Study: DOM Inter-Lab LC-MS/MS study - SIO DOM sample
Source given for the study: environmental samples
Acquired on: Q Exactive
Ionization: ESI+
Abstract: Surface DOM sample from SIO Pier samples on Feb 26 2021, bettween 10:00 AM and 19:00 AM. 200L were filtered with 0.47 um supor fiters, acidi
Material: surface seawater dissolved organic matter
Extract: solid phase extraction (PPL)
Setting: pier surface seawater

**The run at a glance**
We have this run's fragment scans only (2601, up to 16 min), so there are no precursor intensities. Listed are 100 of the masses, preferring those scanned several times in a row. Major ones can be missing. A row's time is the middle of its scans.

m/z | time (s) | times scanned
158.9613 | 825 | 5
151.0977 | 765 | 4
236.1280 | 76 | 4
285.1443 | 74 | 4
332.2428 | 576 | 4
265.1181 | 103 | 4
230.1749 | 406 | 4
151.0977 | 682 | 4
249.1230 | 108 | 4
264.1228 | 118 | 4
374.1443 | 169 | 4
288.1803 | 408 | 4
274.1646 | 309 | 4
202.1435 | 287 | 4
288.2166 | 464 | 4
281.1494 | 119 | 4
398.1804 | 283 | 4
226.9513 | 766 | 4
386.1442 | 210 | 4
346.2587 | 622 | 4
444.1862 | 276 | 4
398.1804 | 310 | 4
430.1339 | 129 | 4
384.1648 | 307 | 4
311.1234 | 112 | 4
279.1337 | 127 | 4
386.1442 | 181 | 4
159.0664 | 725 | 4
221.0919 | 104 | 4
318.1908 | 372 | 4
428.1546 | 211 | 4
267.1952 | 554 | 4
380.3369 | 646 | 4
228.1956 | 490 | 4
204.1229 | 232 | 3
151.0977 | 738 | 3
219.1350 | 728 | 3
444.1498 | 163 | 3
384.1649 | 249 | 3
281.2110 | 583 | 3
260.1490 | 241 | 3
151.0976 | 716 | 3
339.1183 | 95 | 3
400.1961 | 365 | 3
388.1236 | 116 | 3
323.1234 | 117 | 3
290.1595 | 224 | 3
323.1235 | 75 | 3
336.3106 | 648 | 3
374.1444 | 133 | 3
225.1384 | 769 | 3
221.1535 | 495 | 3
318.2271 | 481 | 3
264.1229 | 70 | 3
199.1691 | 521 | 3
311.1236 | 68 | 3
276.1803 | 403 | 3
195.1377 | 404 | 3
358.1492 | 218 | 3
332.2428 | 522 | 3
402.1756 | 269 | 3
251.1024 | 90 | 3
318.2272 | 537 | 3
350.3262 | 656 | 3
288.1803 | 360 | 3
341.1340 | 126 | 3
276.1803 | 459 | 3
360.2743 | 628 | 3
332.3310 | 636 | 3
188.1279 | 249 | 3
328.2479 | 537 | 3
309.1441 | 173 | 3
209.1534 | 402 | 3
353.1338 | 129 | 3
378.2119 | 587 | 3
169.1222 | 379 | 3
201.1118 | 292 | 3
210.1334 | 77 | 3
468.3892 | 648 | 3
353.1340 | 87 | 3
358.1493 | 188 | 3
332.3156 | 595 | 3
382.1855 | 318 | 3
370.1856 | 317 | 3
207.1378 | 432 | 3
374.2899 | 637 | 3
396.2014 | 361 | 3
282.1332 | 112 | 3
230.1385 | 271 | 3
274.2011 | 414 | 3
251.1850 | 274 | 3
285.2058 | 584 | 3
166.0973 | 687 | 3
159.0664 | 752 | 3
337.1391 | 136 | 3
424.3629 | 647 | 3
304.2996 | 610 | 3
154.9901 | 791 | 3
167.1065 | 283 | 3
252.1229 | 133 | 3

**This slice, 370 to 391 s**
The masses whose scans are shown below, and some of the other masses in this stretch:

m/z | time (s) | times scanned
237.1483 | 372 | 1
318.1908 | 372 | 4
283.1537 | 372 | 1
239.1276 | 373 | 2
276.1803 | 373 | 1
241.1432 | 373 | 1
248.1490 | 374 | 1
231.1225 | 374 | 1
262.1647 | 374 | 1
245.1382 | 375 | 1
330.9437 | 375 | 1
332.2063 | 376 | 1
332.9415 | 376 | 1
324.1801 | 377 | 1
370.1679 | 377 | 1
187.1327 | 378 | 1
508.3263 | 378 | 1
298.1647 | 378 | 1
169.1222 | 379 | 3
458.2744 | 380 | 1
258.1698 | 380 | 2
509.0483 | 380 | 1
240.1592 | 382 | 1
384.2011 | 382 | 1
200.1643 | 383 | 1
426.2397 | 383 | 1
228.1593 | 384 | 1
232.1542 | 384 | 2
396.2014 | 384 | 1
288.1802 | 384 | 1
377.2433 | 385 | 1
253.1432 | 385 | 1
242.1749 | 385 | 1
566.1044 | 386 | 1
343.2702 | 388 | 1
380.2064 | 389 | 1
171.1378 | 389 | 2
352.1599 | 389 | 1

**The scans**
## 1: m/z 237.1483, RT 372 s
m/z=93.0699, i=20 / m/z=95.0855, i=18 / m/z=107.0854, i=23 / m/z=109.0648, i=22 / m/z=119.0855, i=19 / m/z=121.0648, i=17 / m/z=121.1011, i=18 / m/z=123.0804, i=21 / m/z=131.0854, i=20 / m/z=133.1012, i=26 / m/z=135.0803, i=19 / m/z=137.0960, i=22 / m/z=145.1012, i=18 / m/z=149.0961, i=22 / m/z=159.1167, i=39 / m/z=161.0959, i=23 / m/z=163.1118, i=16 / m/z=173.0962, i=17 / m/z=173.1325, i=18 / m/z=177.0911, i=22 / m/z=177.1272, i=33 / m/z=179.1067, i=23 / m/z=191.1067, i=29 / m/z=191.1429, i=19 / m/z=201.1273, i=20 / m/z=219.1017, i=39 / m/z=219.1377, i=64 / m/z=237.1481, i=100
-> The ion is C14H21O3+. Confidence 1.00.
Peaks: 93.0699: C7H9+ (C7H12O3 lost); 95.0855: C7H11+ (C7H10O3 lost); 107.0854: C8H11+ (C6H10O3 lost); 109.0648: C7H9O+ (C7H12O2 lost); 119.0855: C9H11+ (C5H10O3 lost); 121.0648: C8H9O+ (C6H12O2 lost); 131.0854: C10H11+ (C4H10O3 lost); 133.1012: C10H13+ (C4H8O3 lost); 135.0803: C9H11O+ (C5H10O2 lost); 137.0960: C9H13O+ (C5H8O2 lost); 145.1012: C11H13+ (C3H8O3 lost); 149.0961: C10H13O+ (C4H8O2 lost); 159.1167: C12H15+ (C2H6O3 lost); 161.0959: C11H13O+ (C3H8O2 lost); 163.1118: C11H15O+ (C3H6O2 lost); 173.0962: C12H13O+; 173.1325: C13H17+ (CH2O2 + H2O lost); 177.0911: C11H13O2+ (C3H8O lost); 177.1272: C12H17O+ (C2H4O2 lost); 179.1067: C11H15O2+ (C3H6O lost); 191.1067: C12H15O2+ (C2H6O lost); 191.1429: C13H19O+ (CH2O2 lost); 201.1273: C14H17O+ (2 H2O lost); 219.1377: C14H19O2+ (H2O lost); 237.1481: precursor

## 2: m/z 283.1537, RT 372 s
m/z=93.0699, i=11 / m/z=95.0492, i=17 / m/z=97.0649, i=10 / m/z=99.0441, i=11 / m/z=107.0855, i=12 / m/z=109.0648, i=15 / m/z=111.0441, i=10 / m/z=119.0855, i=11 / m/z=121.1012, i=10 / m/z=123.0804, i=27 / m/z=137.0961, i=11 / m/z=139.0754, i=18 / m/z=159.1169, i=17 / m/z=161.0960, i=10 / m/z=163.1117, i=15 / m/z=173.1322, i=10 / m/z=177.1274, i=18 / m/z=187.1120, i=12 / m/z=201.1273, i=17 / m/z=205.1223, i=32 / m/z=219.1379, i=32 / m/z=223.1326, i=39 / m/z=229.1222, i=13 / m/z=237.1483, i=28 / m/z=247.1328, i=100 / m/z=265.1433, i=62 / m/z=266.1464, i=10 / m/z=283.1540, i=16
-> Ion C15H23O5+, likely [M+H]+ of C15H22O5; structure open. Confidence 0.80.
Peaks: 93.0699: C7H9+ (C8H14O5 lost); 95.0492: C6H7O+ (C9H16O4 lost); 97.0649: C6H9O+ (C9H14O4 lost); 99.0441: C5H7O2+ (C10H16O3 lost); 107.0855: C8H11+ (C7H12O5 lost); 109.0648: C7H9O+ (C8H14O4 lost); 111.0441: C6H7O2+ (C9H16O3 lost); 119.0855: C9H11+ (C6H12O5 lost); 137.0961: C9H13O+ (C6H10O4 lost); 139.0754: C8H11O2+ (C7H12O3 lost); 159.1169: C12H15+ (C3H8O5 lost); 161.0960: C11H13O+ (C4H10O4 lost); 163.1117: C11H15O+ (C4H8O4 lost); 173.1322: C13H17+ (C2H6O5 lost); 177.1274: C12H17O+ (C3H6O4 lost); 187.1120: C13H15O+; 201.1273: C14H17O+; 205.1223: C13H17O2+ (C2H6O3 lost); 219.1379: C14H19O2+ (CH2O2 + H2O lost); 223.1326: C13H19O3+ (C2H4O2 lost); 229.1222: C15H17O2+ (3 H2O lost); 237.1483: C14H21O3+ (CH2O2 lost); 247.1328: C15H19O3+ (2 H2O lost); 265.1433: C15H21O4+ (H2O lost); 283.1540: precursor

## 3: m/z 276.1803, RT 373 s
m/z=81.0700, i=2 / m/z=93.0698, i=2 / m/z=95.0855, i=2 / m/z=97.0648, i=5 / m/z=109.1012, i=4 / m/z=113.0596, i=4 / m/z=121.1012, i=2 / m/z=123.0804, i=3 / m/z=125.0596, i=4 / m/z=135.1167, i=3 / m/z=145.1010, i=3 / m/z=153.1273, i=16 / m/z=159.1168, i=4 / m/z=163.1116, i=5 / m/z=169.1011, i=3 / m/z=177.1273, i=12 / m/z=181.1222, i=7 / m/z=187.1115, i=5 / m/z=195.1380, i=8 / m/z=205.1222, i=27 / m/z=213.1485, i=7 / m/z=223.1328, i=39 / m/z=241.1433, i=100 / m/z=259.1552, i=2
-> Ion C13H26NO5+, likely [M+NH4]+ of C13H22O5; structure open. Confidence 1.00.
Peaks: 97.0648: C6H9O+ (C7H17NO4 lost); 113.0596: C6H9O2+ (C7H17NO3 lost); 153.1273: C10H17O+ (C3H9NO4 lost); 159.1168: C12H15+; 163.1116: C11H15O+; 177.1273: C12H17O+; 181.1222: C11H17O2+; 187.1115: C13H15O+; 195.1380: C12H19O2+; 205.1222: C13H17O2+; 213.1485: C12H21O3+ (CH5NO2 lost); 223.1328: C13H19O3+ (2 H2O + NH3 lost); 241.1433: C13H21O4+ (H2O + NH3 lost)

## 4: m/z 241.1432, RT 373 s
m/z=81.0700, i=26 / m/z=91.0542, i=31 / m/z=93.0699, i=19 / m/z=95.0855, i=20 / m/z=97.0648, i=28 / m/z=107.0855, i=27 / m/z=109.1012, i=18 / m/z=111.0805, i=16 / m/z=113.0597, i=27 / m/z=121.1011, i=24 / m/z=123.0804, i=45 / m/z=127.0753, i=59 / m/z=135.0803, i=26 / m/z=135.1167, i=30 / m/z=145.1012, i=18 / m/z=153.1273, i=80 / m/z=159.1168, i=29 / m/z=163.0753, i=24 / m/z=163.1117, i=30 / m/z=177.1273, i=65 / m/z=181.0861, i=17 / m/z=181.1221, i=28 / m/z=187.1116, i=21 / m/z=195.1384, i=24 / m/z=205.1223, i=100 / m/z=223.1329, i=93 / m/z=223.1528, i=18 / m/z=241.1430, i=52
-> The ion is C13H21O4+. Confidence 1.00.
Peaks: 81.0700: C6H9+ (C7H12O4 lost); 91.0542: C7H7+ (C6H14O4 lost); 93.0699: C7H9+ (C6H12O4 lost); 95.0855: C7H11+ (C6H10O4 lost); 97.0648: C6H9O+ (C7H12O3 lost); 107.0855: C8H11+ (C5H10O4 lost); 109.1012: C8H13+ (C5H8O4 lost); 111.0805: C7H11O+ (C6H10O3 lost); 113.0597: C6H9O2+ (C7H12O2 lost); 127.0753: C7H11O2+ (C6H10O2 lost); 135.0803: C9H11O+ (C4H10O3 lost); 135.1167: C10H15+ (C3H6O4 lost); 145.1012: C11H13+; 153.1273: C10H17O+ (C3H4O3 lost); 159.1168: C12H15+; 163.0753: C10H11O2+; 163.1117: C11H15O+ (C2H6O3 lost); 177.1273: C12H17O+ (CH2O2 + H2O lost); 181.0861: C10H13O3+ (C3H8O lost); 181.1221: C11H17O2+ (C2H4O2 lost); 187.1116: C13H15O+ (3 H2O lost); 195.1384: C12H19O2+ (CH2O2 lost); 205.1223: C13H17O2+ (2 H2O lost); 223.1329: C13H19O3+ (H2O lost); 241.1430: precursor

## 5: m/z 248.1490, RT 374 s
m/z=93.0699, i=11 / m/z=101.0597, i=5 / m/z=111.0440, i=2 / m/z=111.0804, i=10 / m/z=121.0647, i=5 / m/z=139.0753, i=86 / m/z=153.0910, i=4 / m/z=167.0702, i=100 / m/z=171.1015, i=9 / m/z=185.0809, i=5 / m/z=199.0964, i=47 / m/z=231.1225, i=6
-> The ion is C11H22NO5+. Confidence 1.00. Likely class: Keto acids and derivatives.
Peaks: 93.0699: C7H9+; 101.0597: C5H9O2+ (C6H13NO3 lost); 111.0804: C7H11O+ (C4H11NO4 lost); 121.0647: C8H9O+; 139.0753: C8H11O2+; 153.0910: C9H13O2+; 167.0702: C9H11O3+; 171.1015: C9H15O3+ (C2H7NO2 lost); 185.0809: C9H13O4+; 199.0964: C10H15O4+; 231.1225: C11H19O5+ (NH3 lost)

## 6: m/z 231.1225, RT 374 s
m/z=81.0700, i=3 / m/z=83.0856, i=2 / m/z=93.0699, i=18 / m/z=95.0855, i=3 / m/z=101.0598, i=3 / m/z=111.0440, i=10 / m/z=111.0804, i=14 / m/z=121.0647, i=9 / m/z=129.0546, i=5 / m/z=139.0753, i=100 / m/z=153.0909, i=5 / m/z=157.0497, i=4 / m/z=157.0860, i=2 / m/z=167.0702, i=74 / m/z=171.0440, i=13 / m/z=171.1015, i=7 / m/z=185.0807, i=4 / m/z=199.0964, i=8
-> Ion C11H19O5+, likely [M+H]+ of C11H18O5; structure open. Confidence 0.97.
Peaks: 93.0699: C7H9+ (C4H10O5 lost); 111.0440: C6H7O2+ (C5H12O3 lost); 111.0804: C7H11O+ (C4H8O4 lost); 121.0647: C8H9O+; 129.0546: C6H9O3+ (C5H10O2 lost); 139.0753: C8H11O2+ (C3H8O3 lost); 153.0909: C9H13O2+ (C2H6O3 lost); 157.0497: C7H9O4+ (C4H10O lost); 167.0702: C9H11O3+; 171.1015: C9H15O3+ (C2H4O2 lost); 185.0807: C9H13O4+ (C2H6O lost); 199.0964: C10H15O4+ (CH4O lost)
Chance of each structure for C11H18O5 [M+H]+: dimethyl 4-oxononanedioate, COC(=O)CCCCC(=O)CCC(=O)OC (0.18); not listed (0.82)

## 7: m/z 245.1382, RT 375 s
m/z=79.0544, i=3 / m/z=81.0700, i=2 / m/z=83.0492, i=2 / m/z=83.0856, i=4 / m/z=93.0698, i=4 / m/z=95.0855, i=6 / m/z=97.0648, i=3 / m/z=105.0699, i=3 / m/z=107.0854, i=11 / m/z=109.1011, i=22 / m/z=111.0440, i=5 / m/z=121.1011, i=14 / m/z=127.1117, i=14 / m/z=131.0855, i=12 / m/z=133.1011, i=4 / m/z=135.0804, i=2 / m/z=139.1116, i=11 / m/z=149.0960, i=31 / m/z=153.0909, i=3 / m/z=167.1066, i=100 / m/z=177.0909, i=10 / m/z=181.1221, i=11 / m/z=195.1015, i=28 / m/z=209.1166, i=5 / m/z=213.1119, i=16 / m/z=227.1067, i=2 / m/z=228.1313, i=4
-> Ion C12H21O5+, likely [M+H]+ of C12H20O5; structure open. Confidence 0.98.
Peaks: 93.0698: C7H9+ (C5H12O5 lost); 95.0855: C7H11+ (C5H10O5 lost); 107.0854: C8H11+ (C4H10O5 lost); 109.1011: C8H13+ (C4H8O5 lost); 111.0440: C6H7O2+ (C6H14O3 lost); 127.1117: C8H15O+ (C4H6O4 lost); 131.0855: C10H11+; 139.1116: C9H15O+ (C3H6O4 lost); 149.0960: C10H13O+; 167.1066: C10H15O2+ (C2H6O3 lost); 177.0909: C11H13O2+; 181.1221: C11H17O2+ (CH2O2 + H2O lost); 195.1015: C11H15O3+; 209.1166: C12H17O3+ (2 H2O lost); 213.1119: C11H17O4+ (CH4O lost)

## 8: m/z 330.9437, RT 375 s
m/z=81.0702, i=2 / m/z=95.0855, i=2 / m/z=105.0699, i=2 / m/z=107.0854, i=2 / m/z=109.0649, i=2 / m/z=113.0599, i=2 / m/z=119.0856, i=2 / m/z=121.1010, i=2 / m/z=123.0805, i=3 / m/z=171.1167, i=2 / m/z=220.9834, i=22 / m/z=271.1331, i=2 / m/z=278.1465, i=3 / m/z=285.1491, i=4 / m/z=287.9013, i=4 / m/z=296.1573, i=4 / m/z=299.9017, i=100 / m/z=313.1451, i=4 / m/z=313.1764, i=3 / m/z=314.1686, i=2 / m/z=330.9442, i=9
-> Ion C11H13Br2N2+, likely [M+H]+ of C11H12Br2N2; structure open. Confidence 0.98. Likely class: Indoles and derivatives.
Peaks: 220.9834: C10H8BrN+•; 287.9013: C9H8Br2N+ (C2H5N lost); 299.9017: C10H8Br2N+ (CH5N lost); 330.9442: precursor

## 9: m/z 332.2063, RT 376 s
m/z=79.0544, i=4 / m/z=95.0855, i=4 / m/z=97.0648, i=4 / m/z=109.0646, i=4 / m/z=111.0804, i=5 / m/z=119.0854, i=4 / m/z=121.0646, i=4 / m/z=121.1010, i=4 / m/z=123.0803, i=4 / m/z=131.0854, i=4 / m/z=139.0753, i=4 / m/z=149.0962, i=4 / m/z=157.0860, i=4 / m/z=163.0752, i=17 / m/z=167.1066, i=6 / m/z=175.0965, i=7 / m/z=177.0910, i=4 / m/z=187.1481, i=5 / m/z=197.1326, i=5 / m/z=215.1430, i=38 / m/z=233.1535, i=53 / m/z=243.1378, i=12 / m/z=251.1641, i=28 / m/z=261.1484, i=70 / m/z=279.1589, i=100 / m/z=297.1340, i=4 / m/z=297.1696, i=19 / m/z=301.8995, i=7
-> Ion C16H30NO6+, likely [M+NH4]+ of C16H26O6; structure open. Confidence 0.99.
Peaks: 95.0855: C7H11+; 97.0648: C6H9O+; 111.0804: C7H11O+; 119.0854: C9H11+; 121.0646: C8H9O+; 139.0753: C8H11O2+ (C8H19NO4 lost); 149.0962: C10H13O+; 163.0752: C10H11O2+; 167.1066: C10H15O2+ (C6H15NO4 lost); 175.0965: C8H15O4+ (C8H15NO2 lost); 187.1481: C14H19+; 197.1326: C15H17+; 215.1430: C15H19O+; 233.1535: C15H21O2+; 243.1378: C16H19O2+; 251.1641: C15H23O3+; 261.1484: C16H21O3+; 279.1589: C16H23O4+ (2 H2O + NH3 lost); 297.1696: C16H25O5+ (H2O + NH3 lost)

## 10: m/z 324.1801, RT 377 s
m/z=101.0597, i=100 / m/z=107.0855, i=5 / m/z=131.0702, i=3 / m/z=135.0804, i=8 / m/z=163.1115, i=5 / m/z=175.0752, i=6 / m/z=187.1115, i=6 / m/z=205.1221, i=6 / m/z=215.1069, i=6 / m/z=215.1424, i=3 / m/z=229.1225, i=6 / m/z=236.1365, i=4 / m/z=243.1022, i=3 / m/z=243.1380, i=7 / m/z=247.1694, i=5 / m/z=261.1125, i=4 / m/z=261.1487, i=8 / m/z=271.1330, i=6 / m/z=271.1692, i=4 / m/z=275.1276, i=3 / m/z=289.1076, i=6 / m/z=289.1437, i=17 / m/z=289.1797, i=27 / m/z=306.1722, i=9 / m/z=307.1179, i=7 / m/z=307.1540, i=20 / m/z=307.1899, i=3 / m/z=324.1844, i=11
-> The ion is C17H26NO5+. Confidence 1.00.
Peaks: 101.0597: C5H9O2+; 107.0855: C8H11+; 135.0804: C9H11O+ (C8H15NO4 lost); 163.1115: C11H15O+ (C6H11NO4 lost); 175.0752: C11H11O2+ (C6H15NO3 lost); 187.1115: C13H15O+ (C4H11NO4 lost); 205.1221: C13H17O2+ (C4H9NO3 lost); 215.1069: C14H15O2+; 229.1225: C15H17O2+; 243.1380: C16H19O2+; 247.1694: C16H23O2+ (CH3NO3 lost); 261.1125: C15H17O4+; 261.1487: C16H21O3+ (CH5NO2 lost); 271.1330: C17H19O3+ (2 H2O + NH3 lost); 289.1437: C17H21O4+ (H2O + NH3 lost); 307.1540: C17H23O5+ (NH3 lost); 324.1844: precursor

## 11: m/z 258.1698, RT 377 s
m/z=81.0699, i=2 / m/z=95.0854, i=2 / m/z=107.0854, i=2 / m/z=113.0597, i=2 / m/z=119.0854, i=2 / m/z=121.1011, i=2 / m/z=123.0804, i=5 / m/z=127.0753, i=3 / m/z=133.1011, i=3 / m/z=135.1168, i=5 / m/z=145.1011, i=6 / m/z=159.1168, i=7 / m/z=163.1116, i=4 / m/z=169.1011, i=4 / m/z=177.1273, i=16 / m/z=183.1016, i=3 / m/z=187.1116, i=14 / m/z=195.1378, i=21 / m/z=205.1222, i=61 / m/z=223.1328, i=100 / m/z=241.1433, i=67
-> Ion C13H24NO4+, likely [M+NH4]+ of C13H20O4; structure open. Confidence 0.98.
Peaks: 135.1168: C10H15+ (C3H9NO4 lost); 145.1011: C11H13+; 159.1168: C12H15+; 177.1273: C12H17O+; 187.1116: C13H15O+; 195.1378: C12H19O2+ (CH5NO2 lost); 205.1222: C13H17O2+ (2 H2O + NH3 lost); 223.1328: C13H19O3+ (H2O + NH3 lost); 241.1433: C13H21O4+ (NH3 lost)

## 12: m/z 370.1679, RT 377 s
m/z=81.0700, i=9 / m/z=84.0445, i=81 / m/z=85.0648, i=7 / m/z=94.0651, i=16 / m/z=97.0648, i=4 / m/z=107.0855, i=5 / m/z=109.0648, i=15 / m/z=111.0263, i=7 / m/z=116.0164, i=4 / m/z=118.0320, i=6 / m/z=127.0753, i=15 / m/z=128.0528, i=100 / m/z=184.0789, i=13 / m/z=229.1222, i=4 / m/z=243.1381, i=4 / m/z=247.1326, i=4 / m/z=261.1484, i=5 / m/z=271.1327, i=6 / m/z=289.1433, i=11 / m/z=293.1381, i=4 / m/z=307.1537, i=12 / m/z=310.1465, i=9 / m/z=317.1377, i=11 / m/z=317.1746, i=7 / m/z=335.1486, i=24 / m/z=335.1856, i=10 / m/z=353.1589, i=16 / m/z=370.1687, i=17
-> Low-mass fragments fit 127.0753 C7H11O2+, 109.0648 C7H9O+, 94.0651 C6H8N+, 85.0648 C5H9O+, 84.0445 C4H6NO+, 81.0700 C6H9+. Often a marker: 84.0445 (glutamate or glutamine fragment); isomers are possible. Ranked ion formulas (unconfirmed): C18H28NO5S+ 0.47. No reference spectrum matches.

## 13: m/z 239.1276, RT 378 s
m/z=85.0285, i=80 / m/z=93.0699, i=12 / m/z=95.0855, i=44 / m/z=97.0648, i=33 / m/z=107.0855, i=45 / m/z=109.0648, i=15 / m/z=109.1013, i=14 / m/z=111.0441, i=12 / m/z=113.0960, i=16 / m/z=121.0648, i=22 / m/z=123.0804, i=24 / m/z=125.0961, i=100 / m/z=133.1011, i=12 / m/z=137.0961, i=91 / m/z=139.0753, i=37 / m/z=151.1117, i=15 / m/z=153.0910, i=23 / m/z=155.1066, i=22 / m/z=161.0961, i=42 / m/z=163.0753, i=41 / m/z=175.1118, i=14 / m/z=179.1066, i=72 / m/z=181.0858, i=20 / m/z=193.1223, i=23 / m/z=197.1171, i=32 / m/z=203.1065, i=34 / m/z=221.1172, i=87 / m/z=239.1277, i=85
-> Ion C13H19O4+, likely [M+H]+ of C13H18O4; structure open. Confidence 0.96.
Peaks: 85.0285: C4H5O2+ (C9H14O2 lost); 93.0699: C7H9+ (C6H10O4 lost); 95.0855: C7H11+ (C6H8O4 lost); 97.0648: C6H9O+ (C7H10O3 lost); 107.0855: C8H11+ (C5H8O4 lost); 109.0648: C7H9O+ (C6H10O3 lost); 109.1013: C8H13+ (C5H6O4 lost); 111.0441: C6H7O2+ (C7H12O2 lost); 113.0960: C7H13O+ (C6H6O3 lost); 121.0648: C8H9O+ (C5H10O3 lost); 125.0961: C8H13O+ (C5H6O3 lost); 133.1011: C10H13+ (C3H6O4 lost); 137.0961: C9H13O+ (C4H6O3 lost); 139.0753: C8H11O2+ (C5H8O2 lost); 151.1117: C10H15O+ (C3H4O3 lost); 153.0910: C9H13O2+ (C4H6O2 lost); 155.1066: C9H15O2+ (C4H4O2 lost); 161.0961: C11H13O+ (C2H6O3 lost); 163.0753: C10H11O2+ (C3H8O2 lost); 175.1118: C12H15O+ (CH2O2 + H2O lost); 179.1066: C11H15O2+ (C2H4O2 lost); 181.0858: C10H13O3+ (C3H6O lost); 193.1223: C12H17O2+ (CH2O2 lost); 197.1171: C11H17O3+ (C2H2O lost); 203.1065: C13H15O2+ (2 H2O lost); 221.1172: C13H17O3+ (H2O lost); 239.1277: precursor

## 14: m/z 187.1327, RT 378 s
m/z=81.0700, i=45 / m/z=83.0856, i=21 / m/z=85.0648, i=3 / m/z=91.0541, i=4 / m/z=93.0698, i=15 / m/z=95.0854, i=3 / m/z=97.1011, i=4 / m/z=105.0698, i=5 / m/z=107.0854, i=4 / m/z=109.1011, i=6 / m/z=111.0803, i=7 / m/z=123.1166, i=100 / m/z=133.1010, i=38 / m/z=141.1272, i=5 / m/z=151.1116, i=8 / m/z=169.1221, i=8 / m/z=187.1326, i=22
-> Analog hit: 3-hydroxy-8-undecenoic acid | CCC=CCCCCC(O)CC(=O)O | [M+H]+ | delta -14.0157 | -CH2. 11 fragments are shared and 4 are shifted. Likely C10H18O3, observed as [M+H]+. Treat the relationship as a lead only.
Peaks: 81.0700: C6H9+ (C4H10O3 lost); 83.0856: C6H11+ (C4H8O3 lost); 85.0648: C5H9O+ (C5H10O2 lost); 91.0541: C7H7+; 93.0698: C7H9+; 95.0854: C7H11+ (C3H8O3 lost); 97.1011: C7H13+ (C3H6O3 lost); 105.0698: C8H9+; 107.0854: C8H11+; 109.1011: C8H13+ (C2H6O3 lost); 123.1166: C9H15+ (CH2O2 + H2O lost); 133.1010: C10H13+ (3 H2O lost); 141.1272: C9H17O+ (CH2O2 lost); 151.1116: C10H15O+ (2 H2O lost); 169.1221: C10H17O2+ (H2O lost); 187.1326: precursor

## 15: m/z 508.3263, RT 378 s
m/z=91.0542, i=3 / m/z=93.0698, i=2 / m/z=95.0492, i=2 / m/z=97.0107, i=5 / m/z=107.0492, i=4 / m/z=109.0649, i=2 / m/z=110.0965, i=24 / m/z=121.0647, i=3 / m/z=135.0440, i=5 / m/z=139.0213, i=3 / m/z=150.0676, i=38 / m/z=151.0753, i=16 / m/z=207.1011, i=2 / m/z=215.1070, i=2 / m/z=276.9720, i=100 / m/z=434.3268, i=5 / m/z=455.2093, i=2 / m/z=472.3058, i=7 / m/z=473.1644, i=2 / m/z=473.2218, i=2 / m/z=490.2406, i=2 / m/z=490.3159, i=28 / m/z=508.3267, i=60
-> Best ion formula, uncertain: C28H46NO7+. Confidence 0.59.
Peaks: 110.0965: C7H12N+; 135.0440: C8H7O2+; 150.0676: C9H10O2+•; 151.0753: C9H11O2+; 434.3268: C26H44NO4+ (C2H2O3 lost); 472.3058: C28H42NO5+ (2 H2O lost); 490.3159: C28H44NO6+ (H2O lost); 508.3267: precursor

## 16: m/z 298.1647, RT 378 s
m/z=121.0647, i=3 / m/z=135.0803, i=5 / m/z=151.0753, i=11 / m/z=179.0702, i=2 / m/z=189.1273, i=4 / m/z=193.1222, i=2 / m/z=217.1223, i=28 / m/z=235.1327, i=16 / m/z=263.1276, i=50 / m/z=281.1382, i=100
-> Ion C15H24NO5+, likely [M+NH4]+ of C15H20O5; structure open. Confidence 1.00.
Peaks: 135.0803: C9H11O+ (C6H13NO4 lost); 151.0753: C9H11O2+ (C6H13NO3 lost); 217.1223: C14H17O2+; 235.1327: C14H19O3+ (CH5NO2 lost); 263.1276: C15H19O4+ (H2O + NH3 lost); 281.1382: C15H21O5+ (NH3 lost)

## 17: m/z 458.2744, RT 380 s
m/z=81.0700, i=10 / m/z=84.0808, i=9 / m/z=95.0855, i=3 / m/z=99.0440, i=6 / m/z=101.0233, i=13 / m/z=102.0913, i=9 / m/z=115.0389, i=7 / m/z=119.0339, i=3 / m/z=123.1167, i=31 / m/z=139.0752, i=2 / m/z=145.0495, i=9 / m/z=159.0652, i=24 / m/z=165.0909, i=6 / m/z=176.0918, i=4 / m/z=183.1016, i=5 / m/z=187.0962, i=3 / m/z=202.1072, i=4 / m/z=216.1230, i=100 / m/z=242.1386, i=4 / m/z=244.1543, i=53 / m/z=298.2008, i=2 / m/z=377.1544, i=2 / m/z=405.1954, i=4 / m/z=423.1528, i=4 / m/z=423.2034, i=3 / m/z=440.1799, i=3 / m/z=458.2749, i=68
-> [M+H]+ of C23H39NO8; best candidate, uncertain: CCCOC(=O)CCC(=O)OC1CC(C)(C)N(CCOC(=O)CCC(=O)OC)C(C)(C)C1. Confidence 0.62. Likely class: Carboxylic acids and derivatives.
Peaks: 81.0700: C6H9+; 84.0808: C5H10N+; 99.0440: C5H7O2+; 101.0233: C4H5O3+; 102.0913: C5H12NO+; 115.0389: C5H7O3+; 123.1167: C9H15+; 145.0495: C6H9O4+; 159.0652: C7H11O4+; 165.0909: C10H13O2+; 183.1016: C10H15O3+; 216.1230: C10H18NO4+; 242.1386: C12H20NO4+; 244.1543: C12H22NO4+; 458.2749: precursor
Chance of each structure for C23H39NO8 [M+H]+: CCCOC(=O)CCC(=O)OC1CC(C)(C)N(CCOC(=O)CCC(=O)OC)C(C)(C)C1 (0.62); not listed (0.38)

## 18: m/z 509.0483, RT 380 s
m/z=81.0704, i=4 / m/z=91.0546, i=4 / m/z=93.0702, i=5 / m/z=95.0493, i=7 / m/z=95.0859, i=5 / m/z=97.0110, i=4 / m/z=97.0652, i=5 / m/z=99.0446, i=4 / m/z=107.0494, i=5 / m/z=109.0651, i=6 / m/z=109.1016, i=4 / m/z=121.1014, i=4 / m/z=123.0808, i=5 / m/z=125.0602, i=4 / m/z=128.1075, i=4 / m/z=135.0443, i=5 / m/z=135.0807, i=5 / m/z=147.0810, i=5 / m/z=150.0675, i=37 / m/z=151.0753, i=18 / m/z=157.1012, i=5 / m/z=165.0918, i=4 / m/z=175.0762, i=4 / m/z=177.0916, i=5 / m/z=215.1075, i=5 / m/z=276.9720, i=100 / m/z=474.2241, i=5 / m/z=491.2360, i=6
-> Low-mass fragments fit 157.1012 C12H13+, 151.0753 C9H11O2+, 109.0651 C7H9O+, 107.0494 C7H7O+, 95.0859 C7H11+, 95.0493 C6H7O+, 93.0702 C7H9+. No formula scored well. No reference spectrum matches.

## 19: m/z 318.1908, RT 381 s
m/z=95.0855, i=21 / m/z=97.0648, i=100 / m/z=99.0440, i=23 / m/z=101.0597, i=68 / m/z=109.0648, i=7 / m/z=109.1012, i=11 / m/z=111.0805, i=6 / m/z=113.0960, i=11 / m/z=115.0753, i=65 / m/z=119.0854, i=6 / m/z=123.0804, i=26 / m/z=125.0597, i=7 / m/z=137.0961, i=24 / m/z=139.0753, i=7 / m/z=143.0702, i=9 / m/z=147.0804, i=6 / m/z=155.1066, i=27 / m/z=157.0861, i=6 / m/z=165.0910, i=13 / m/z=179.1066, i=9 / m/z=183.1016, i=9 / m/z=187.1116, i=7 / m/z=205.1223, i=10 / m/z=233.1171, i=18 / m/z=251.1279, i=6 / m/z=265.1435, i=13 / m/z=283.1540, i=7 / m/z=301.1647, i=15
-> The ion is C15H28NO6+. Confidence 0.98.
Peaks: 95.0855: C7H11+; 97.0648: C6H9O+; 99.0440: C5H7O2+; 101.0597: C5H9O2+; 109.0648: C7H9O+; 109.1012: C8H13+; 111.0805: C7H11O+; 113.0960: C7H13O+; 115.0753: C6H11O2+; 119.0854: C9H11+; 125.0597: C7H9O2+ (C8H19NO4 lost); 137.0961: C9H13O+ (C6H15NO5 lost); 139.0753: C8H11O2+ (C7H17NO4 lost); 143.0702: C7H11O3+ (C8H17NO3 lost); 147.0804: C10H11O+; 155.1066: C9H15O2+ (C6H13NO4 lost); 157.0861: C8H13O3+ (C7H15NO3 lost); 165.0910: C10H13O2+; 183.1016: C10H15O3+ (C5H13NO3 lost); 187.1116: C13H15O+; 205.1223: C13H17O2+; 233.1171: C14H17O3+; 251.1279: C14H19O4+; 265.1435: C15H21O4+ (2 H2O + NH3 lost); 283.1540: C15H23O5+ (H2O + NH3 lost); 301.1647: C15H25O6+ (NH3 lost)

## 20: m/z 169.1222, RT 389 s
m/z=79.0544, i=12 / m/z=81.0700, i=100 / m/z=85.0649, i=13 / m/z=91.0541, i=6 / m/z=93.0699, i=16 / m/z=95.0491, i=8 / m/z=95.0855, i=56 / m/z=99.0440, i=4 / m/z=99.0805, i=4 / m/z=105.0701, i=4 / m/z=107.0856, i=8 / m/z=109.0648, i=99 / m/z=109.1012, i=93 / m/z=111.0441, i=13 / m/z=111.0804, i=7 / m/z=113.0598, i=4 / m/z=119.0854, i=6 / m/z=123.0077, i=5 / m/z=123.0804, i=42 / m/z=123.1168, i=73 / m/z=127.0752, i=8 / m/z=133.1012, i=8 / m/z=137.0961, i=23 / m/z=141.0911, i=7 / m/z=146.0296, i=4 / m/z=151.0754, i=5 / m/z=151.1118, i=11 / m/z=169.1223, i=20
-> Elutes with scan 14, and the two masses fit one molecule, C10H18O3, as [M+H]+ there and [M+H-H2O]+ here. So this ion is probably C10H17O2+.
Peaks: 79.0544: C6H7+ (C4H10O2 lost); 81.0700: C6H9+ (C4H8O2 lost); 85.0649: C5H9O+ (C5H8O lost); 91.0541: C7H7+; 93.0699: C7H9+ (C3H8O2 lost); 95.0491: C6H7O+ (C4H10O lost); 95.0855: C7H11+ (C3H6O2 lost); 99.0440: C5H7O2+ (C5H10 lost); 99.0805: C6H11O+ (C4H6O lost); 105.0701: C8H9+; 107.0856: C8H11+ (C2H6O2 lost); 109.0648: C7H9O+ (C3H8O lost); 109.1012: C8H13+ (C2H4O2 lost); 111.0441: C6H7O2+ (C4H10 lost); 111.0804: C7H11O+ (C3H6O lost); 119.0854: C9H11+; 123.1168: C9H15+ (CH2O2 lost); 127.0752: C7H11O2+ (C3H6 lost); 133.1012: C10H13+ (2 H2O lost); 137.0961: C9H13O+ (CH4O lost); 141.0911: C8H13O2+ (C2H4 lost); 151.1118: C10H15O+ (H2O lost); 169.1223: precursor

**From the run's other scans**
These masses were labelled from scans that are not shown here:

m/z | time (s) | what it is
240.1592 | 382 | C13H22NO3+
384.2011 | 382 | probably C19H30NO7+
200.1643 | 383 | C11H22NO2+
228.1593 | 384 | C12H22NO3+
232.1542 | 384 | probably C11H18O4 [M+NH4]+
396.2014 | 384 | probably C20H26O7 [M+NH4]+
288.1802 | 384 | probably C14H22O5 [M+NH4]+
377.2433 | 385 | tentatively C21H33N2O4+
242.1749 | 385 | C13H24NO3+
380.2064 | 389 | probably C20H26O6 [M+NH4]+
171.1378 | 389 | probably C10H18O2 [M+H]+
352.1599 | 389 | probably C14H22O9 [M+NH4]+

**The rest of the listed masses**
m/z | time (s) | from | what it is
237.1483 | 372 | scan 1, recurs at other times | C14H21O3+ (perhaps background, or a peak's tail)
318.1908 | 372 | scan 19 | C15H28NO6+
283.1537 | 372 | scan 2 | probably C15H22O5 [M+H]+
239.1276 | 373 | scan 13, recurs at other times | probably C13H18O4 [M+H]+ (perhaps background, or a peak's tail)
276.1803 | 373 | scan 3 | probably C13H22O5 [M+NH4]+
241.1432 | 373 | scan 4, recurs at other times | C13H21O4+ (perhaps background, or a peak's tail)
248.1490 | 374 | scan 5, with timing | probably [M+NH4]+ of the molecule that gives 231.1225 (C11H18O5)
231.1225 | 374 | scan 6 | probably C11H18O5 [M+H]+
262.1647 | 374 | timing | probably [M+NH4]+ of the molecule that gives 245.1382 (C12H20O5)
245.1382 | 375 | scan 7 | probably C12H20O5 [M+H]+
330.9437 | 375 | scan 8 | probably C11H12Br2N2 [M+H]+
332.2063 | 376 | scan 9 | probably C16H26O6 [M+NH4]+
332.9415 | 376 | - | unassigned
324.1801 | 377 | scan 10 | C17H26NO5+
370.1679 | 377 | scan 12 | unassigned
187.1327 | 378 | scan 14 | probably C10H18O3 [M+H]+
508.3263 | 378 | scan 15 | tentatively C28H46NO7+
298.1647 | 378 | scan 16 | probably C15H20O5 [M+NH4]+
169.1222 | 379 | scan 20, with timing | probably [M+H-H2O]+ of the molecule that gives 187.1327 (C10H18O3)
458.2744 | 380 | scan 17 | tentatively CCCOC(=O)CCC(=O)OC1CC(C)(C)N(CCOC(=O)CCC(=O)OC)C(C)(C)C1, C23H39NO8 [M+H]+, usually a lab contaminant
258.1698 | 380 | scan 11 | probably C13H20O4 [M+NH4]+
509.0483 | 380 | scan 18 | unassigned
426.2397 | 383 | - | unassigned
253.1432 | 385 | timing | probably [M+H-H2O]+ of the molecule that gives 288.1802 (C14H22O5)
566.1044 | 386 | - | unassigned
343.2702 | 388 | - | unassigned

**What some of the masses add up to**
- At 374 s, 2 masses probably come from one molecule, C11H18O5: 231.1225 [M+H]+ and 248.1490 [M+NH4]+.
- At 375 s, 2 masses probably come from one molecule, C12H20O5: 245.1382 [M+H]+ and 262.1647 [M+NH4]+.
- At 378 s, 2 masses probably come from one molecule, C10H18O3: 187.1327 [M+H]+ and 169.1222 [M+H-H2O]+.
- At 384 s, 2 masses probably come from one molecule, C14H22O5: 288.1802 [M+NH4]+ and 253.1432 [M+H-H2O]+.